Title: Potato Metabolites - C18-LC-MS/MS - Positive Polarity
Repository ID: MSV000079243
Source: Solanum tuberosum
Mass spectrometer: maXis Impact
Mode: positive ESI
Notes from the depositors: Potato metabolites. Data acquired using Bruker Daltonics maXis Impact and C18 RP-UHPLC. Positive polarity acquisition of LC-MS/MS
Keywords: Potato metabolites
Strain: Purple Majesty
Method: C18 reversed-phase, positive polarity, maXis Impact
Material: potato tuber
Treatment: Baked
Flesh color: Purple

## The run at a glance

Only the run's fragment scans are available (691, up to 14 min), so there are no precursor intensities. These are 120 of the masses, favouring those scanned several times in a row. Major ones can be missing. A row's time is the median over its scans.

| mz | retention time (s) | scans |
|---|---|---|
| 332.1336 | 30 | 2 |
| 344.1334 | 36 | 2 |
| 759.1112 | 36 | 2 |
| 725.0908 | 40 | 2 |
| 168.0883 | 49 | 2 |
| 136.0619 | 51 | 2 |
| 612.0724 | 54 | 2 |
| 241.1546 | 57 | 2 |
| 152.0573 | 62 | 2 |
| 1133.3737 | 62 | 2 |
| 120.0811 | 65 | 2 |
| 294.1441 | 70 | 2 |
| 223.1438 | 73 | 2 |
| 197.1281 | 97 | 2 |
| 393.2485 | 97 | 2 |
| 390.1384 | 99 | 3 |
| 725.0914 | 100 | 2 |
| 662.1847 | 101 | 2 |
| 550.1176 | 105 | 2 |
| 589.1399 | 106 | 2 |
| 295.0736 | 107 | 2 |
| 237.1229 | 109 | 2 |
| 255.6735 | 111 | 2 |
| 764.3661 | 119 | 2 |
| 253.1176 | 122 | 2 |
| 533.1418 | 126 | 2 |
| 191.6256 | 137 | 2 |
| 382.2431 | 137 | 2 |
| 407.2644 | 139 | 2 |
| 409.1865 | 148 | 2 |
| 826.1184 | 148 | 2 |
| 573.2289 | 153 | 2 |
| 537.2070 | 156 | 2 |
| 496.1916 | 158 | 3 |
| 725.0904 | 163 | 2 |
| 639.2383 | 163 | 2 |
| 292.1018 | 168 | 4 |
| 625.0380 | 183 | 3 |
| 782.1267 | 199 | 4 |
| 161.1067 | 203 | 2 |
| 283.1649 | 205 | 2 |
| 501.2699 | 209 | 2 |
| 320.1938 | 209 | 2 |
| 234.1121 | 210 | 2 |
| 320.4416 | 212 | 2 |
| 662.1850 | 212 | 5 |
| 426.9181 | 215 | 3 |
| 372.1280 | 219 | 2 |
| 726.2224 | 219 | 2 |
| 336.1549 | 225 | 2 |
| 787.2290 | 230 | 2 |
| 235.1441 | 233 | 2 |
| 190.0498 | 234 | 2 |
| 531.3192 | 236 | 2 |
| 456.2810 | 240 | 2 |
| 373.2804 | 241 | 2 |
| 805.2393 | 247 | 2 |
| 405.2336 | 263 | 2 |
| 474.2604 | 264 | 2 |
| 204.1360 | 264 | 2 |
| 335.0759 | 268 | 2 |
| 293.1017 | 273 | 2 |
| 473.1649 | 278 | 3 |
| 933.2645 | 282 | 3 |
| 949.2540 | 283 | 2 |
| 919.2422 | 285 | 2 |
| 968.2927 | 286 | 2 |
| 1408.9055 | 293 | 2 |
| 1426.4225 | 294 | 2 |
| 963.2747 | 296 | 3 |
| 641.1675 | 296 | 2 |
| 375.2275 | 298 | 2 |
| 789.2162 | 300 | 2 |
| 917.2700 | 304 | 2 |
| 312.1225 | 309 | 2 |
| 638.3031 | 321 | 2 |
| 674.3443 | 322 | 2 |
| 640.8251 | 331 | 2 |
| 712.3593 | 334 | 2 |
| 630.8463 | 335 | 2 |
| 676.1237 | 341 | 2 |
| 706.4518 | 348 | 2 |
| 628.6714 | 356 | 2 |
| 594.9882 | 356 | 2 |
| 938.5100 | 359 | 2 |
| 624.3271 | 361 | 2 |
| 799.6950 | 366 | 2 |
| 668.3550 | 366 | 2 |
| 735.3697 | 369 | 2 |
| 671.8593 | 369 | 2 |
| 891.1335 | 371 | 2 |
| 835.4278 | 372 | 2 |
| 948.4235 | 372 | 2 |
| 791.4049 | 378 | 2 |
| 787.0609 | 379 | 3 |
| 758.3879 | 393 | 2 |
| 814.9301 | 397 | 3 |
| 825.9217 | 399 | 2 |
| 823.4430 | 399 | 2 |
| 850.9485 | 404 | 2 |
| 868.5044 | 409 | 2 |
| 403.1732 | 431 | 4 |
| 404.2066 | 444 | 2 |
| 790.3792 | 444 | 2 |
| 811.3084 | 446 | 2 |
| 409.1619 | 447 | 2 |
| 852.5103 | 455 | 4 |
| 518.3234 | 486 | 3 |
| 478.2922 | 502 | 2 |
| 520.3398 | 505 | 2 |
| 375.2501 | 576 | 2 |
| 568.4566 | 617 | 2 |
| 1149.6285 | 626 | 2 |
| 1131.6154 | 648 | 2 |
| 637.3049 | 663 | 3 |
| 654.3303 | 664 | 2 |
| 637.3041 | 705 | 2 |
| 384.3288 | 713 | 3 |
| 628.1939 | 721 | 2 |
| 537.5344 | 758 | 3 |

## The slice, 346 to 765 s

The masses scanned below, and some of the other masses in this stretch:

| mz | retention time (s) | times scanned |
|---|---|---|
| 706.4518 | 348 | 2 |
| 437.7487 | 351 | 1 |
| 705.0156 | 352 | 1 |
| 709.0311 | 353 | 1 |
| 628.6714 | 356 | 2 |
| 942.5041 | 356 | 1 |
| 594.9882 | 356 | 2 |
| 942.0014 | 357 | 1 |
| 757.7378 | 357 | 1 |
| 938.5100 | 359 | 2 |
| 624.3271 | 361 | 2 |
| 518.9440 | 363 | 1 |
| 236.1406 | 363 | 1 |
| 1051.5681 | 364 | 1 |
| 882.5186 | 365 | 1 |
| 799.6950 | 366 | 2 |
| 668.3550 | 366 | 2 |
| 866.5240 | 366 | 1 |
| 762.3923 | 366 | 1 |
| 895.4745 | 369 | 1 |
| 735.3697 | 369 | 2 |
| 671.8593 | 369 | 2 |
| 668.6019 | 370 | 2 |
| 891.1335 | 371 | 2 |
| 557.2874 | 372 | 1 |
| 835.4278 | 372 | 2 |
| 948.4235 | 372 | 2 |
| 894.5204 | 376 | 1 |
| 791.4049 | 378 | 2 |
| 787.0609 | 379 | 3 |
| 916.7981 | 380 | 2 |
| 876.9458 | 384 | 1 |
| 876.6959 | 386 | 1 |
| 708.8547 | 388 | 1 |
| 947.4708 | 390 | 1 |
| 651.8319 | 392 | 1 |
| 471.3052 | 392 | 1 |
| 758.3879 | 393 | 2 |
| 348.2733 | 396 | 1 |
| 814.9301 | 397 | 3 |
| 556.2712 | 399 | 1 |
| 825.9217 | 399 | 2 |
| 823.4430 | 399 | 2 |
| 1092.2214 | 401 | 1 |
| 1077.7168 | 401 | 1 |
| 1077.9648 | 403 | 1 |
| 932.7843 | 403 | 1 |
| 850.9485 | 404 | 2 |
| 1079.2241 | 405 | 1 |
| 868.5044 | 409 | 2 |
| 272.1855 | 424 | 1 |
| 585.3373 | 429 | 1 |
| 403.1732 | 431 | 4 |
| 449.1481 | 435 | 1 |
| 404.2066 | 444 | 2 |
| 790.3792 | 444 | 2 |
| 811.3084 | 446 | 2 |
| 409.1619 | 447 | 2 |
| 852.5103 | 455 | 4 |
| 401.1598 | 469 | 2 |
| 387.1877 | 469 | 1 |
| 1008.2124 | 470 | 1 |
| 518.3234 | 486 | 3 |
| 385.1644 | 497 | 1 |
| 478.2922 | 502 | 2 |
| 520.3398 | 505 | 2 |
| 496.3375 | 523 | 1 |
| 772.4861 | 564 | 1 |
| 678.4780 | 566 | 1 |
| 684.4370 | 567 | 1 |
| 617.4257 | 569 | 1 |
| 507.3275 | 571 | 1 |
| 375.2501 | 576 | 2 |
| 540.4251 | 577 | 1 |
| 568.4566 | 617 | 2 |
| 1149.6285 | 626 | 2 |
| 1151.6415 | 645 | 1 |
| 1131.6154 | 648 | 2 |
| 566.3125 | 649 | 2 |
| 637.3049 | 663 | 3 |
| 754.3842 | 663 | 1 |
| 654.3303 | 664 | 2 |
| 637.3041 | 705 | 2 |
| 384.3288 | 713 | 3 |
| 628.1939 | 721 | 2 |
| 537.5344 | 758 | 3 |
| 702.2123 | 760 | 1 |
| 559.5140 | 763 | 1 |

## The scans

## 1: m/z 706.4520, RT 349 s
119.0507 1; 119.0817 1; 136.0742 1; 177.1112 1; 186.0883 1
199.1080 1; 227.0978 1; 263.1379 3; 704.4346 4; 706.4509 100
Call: Tentative composition C39H64NO10+. This scan alone may not settle the call.

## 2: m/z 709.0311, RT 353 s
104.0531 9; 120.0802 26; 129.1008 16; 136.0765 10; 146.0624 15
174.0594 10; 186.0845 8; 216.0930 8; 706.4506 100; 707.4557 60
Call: Low-mass fragments fit 136.0765 C8H10NO+.

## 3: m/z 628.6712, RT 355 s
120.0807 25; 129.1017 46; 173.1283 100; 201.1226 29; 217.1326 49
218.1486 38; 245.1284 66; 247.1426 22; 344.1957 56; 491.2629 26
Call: Unknown.

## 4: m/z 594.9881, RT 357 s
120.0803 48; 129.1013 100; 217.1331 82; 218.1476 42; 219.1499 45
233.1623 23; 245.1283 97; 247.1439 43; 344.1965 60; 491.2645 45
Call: Unassigned.

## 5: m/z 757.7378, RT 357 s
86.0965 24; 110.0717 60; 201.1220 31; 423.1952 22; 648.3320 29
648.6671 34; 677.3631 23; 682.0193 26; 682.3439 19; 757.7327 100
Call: Low-mass fragments fit 86.0965 C5H12N+. Ranked ion formulas (unconfirmed): C46H97N2O5+ 0.09.

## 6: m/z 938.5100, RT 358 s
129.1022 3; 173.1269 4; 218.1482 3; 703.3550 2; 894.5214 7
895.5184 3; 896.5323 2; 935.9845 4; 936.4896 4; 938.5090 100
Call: Tentative composition C48H76NO17+.

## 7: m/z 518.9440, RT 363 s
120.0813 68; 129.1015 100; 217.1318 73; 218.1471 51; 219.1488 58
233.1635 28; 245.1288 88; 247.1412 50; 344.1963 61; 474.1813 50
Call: Unassigned.

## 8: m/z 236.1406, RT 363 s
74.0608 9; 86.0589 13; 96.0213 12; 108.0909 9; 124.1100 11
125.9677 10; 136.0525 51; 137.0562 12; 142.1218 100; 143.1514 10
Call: Low-mass fragments fit 86.0589 C4H8NO+, 74.0608 C3H8NO+.

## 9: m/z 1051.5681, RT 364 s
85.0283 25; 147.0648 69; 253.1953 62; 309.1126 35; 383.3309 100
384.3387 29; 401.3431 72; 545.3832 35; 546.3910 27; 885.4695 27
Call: Likely formula C51H86O22 ([M+H]+, ion C51H87O22+). (p = 0.74).
Annotated peaks: 885.4695: C41H73O20+ loss of C10H14O2; 401.3431: C27H45O2+; 383.3309: C27H43O+; 309.1126: C19H17O4+; 253.1953: C19H25+; 147.0648: C6H11O4+; 85.0283: C4H5O2+

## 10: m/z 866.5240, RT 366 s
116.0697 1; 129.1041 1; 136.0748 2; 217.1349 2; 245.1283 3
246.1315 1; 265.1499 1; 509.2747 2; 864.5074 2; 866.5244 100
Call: Low-mass fragments fit 116.0697 C5H10NO2+.

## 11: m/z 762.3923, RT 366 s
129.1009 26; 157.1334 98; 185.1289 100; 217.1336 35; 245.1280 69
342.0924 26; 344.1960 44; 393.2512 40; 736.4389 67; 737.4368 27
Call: Unknown.

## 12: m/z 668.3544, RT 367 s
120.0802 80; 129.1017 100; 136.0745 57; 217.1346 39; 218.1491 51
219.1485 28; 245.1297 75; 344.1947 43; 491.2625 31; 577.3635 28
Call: Unassigned.

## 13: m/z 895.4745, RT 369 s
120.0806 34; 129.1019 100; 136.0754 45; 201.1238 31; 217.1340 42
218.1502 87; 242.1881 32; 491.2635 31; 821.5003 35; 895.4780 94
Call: Unknown.

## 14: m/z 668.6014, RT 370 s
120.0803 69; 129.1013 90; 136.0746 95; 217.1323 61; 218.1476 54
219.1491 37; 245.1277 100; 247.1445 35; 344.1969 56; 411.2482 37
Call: Unknown.

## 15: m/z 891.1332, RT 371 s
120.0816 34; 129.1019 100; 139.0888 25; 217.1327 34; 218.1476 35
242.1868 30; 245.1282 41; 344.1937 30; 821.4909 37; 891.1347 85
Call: No annotation.

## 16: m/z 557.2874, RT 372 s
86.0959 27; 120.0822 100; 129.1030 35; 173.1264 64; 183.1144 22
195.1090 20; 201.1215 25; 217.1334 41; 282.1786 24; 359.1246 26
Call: Tentative composition C30H41N2O8+. This spectrum alone may not be enough to confirm it. (p = 0.59).
Annotated peaks: 359.1246: C18H19N2O6+ loss of C12H22O2; 217.1334: C13H17N2O+; 86.0959: C5H12N+

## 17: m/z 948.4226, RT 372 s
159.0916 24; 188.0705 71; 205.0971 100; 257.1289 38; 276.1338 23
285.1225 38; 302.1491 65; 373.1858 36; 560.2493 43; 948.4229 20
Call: Tentative composition C49H58N9O11+. (p = 0.72).
Annotated peaks: 948.4229: precursor; 276.1338: C14H18N3O3+; 257.1289: C15H17N2O2+; 205.0971: C11H13N2O2+; 188.0705: C11H10NO2+; 159.0916: C10H11N2+

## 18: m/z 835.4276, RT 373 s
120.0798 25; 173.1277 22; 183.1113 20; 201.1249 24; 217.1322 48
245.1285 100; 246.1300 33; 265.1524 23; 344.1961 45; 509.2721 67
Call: Unassigned.

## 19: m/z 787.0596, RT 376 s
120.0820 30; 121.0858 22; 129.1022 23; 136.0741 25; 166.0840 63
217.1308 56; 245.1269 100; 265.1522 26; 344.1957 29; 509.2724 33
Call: Low-mass fragments fit 121.0858 C5H13O3+.

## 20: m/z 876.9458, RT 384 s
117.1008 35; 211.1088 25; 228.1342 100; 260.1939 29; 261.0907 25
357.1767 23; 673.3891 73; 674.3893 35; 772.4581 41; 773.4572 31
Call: Unassigned.

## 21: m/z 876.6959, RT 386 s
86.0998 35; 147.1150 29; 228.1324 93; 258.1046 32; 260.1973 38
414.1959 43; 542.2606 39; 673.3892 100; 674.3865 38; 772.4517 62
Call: Unknown.

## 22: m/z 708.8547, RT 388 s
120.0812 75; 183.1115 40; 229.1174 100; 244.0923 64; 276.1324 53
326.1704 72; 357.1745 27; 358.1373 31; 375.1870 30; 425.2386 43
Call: No confident match or formula.

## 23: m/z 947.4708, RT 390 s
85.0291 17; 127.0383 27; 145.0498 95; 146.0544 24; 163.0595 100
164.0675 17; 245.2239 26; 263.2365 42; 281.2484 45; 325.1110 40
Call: Low-mass fragments fit 85.0291 C4H5O2+.

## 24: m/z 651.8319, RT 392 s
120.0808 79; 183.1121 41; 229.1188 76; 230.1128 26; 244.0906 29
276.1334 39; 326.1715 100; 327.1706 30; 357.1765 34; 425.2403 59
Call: Unassigned.

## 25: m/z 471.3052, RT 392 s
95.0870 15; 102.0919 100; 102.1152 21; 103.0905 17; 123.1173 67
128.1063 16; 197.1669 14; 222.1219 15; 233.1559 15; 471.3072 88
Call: Tentative composition C24H43N2O7+. This scan alone may not settle the call. (p = 0.67).
Annotated peaks: 471.3072: precursor; 128.1063: C7H14NO+; 123.1173: C9H15+; 102.0919: C5H12NO+

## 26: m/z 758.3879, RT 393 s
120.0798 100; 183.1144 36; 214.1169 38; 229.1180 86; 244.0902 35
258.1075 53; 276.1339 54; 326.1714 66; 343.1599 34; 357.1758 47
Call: No annotation.

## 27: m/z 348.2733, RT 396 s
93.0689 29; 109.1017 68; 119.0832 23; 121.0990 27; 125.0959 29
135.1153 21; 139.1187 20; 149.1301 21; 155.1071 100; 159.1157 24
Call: Likely formula C18H34O5 ([M+NH4]+, ion C18H38NO5+). (p = 0.90).
Annotated peaks: 159.1157: C12H15+; 155.1071: C9H15O2+; 125.0959: C8H13O+; 109.1017: C8H13+; 93.0689: C7H9+

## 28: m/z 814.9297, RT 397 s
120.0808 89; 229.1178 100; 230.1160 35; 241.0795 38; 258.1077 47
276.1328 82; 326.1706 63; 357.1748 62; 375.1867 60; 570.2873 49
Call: Unknown.

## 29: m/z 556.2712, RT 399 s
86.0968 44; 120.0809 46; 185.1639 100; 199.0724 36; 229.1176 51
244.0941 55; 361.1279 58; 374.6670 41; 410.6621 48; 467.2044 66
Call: Low-mass fragments fit 86.0968 C5H12N+.

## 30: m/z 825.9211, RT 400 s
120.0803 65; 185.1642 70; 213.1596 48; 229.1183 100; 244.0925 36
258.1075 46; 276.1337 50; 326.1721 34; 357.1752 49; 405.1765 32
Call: Not annotated.

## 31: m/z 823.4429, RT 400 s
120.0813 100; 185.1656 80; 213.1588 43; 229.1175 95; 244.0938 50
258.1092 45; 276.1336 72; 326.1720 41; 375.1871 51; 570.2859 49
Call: No confident match or formula.

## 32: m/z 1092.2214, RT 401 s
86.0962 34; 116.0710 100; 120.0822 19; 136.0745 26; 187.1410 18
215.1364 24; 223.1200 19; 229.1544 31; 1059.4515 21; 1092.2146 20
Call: Low-mass fragments fit 116.0710 C5H10NO2+, 86.0962 C5H12N+.

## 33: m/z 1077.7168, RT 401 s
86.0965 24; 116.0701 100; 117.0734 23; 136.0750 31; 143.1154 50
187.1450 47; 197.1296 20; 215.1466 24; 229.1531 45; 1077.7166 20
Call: Low-mass fragments fit 116.0701 C5H10NO2+, 86.0965 C5H12N+.

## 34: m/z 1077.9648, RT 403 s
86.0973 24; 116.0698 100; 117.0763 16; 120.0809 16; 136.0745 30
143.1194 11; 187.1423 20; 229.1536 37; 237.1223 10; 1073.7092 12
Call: Low-mass fragments fit 116.0698 C5H10NO2+, 86.0973 C5H12N+.

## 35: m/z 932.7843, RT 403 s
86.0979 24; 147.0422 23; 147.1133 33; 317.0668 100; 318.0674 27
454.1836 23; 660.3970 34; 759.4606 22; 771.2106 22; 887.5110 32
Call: Unassigned.

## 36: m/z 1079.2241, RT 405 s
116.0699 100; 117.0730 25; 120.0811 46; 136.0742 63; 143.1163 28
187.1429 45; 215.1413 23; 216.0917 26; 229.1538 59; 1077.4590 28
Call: Low-mass fragments fit 116.0699 C5H10NO2+.

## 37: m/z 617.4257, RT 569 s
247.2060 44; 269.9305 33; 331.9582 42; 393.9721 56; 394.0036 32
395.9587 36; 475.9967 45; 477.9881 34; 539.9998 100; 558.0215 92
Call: Tentative composition C33H61O10+. Much of the strong signal is not assigned to this ion.

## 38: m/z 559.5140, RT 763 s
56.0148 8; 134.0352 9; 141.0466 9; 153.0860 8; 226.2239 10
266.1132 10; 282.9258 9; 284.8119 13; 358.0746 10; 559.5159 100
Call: Composition C34H68N2NaO2+; not identified further. This ion alone may not settle the call.

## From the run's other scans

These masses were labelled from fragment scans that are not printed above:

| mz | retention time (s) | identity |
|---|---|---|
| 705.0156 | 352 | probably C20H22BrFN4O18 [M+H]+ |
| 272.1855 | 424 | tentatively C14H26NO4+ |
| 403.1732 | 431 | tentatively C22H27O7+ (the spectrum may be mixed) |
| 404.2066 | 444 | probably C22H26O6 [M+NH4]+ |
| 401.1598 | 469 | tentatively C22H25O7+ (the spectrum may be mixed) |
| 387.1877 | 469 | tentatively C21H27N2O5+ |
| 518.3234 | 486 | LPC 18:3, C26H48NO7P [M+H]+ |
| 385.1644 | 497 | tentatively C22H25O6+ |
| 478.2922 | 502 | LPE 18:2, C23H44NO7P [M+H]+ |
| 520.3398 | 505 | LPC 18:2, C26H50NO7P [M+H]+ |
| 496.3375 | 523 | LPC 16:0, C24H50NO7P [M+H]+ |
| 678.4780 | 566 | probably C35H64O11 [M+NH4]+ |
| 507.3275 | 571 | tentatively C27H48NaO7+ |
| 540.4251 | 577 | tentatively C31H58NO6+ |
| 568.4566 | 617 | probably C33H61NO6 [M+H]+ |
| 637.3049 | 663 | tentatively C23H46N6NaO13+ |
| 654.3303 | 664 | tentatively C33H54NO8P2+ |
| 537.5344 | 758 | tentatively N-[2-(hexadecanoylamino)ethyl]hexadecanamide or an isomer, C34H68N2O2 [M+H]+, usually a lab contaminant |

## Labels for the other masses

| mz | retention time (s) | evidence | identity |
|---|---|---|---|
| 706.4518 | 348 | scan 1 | tentatively C39H64NO10+ |
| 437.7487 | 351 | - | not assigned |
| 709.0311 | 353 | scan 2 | not assigned |
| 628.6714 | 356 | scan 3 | not assigned |
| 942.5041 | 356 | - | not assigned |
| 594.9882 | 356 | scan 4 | not assigned |
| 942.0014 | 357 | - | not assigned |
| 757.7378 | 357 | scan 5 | not assigned |
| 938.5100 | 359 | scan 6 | tentatively C48H76NO17+ |
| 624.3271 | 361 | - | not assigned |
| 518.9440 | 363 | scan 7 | not assigned |
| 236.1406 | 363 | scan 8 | not assigned |
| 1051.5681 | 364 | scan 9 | probably C51H86O22 [M+H]+ |
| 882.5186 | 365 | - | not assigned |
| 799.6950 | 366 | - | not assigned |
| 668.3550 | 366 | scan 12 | not assigned |
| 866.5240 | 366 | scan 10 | not assigned |
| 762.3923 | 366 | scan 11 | not assigned |
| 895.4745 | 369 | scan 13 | not assigned |
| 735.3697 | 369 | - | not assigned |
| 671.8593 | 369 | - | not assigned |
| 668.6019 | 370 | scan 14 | not assigned |
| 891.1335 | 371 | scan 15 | not assigned |
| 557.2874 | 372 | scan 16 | tentatively C30H41N2O8+ |
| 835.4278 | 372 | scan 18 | not assigned |
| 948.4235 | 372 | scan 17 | tentatively C49H58N9O11+ |
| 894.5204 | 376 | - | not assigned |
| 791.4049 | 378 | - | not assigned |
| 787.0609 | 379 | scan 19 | not assigned |
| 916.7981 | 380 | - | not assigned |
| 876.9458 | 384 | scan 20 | not assigned |
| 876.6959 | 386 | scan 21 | not assigned |
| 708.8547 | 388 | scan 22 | not assigned |
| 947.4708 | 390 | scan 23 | not assigned |
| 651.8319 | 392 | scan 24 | not assigned |
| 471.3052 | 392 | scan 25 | tentatively C24H43N2O7+ |
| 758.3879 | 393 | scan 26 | not assigned |
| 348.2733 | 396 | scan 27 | probably C18H34O5 [M+NH4]+ |
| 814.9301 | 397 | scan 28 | not assigned |
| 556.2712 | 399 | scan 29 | not assigned |
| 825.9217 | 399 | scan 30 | not assigned |
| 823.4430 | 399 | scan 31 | not assigned |
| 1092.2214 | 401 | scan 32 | not assigned |
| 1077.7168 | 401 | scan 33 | not assigned |
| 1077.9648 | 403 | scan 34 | not assigned |
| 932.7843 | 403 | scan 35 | not assigned |
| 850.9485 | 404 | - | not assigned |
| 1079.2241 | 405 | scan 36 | not assigned |
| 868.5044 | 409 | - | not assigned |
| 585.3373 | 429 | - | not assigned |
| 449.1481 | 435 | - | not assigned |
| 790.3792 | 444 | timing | probably [2M+NH4]+ of the molecule that gives 404.2066 (C22H26O6) |
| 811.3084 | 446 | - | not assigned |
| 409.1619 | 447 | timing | probably [M+Na]+ of the molecule that gives 404.2066 (C22H26O6) |
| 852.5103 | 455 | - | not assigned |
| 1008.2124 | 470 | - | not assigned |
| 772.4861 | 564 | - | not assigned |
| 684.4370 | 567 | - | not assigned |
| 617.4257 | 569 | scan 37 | tentatively C33H61O10+ (the spectrum may be mixed) |
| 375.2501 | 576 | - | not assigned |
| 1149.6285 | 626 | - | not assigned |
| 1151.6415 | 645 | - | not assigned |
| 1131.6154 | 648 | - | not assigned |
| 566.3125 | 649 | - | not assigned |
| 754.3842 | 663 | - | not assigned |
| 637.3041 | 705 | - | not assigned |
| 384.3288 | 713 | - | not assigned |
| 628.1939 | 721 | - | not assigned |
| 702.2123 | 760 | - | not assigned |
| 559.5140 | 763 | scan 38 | probably C34H68N2NaO2+ |

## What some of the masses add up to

- At 444 s, 3 masses probably come from one molecule, C22H26O6: 404.2066 [M+NH4]+, 409.1619 [M+Na]+ and 790.3792 [2M+NH4]+.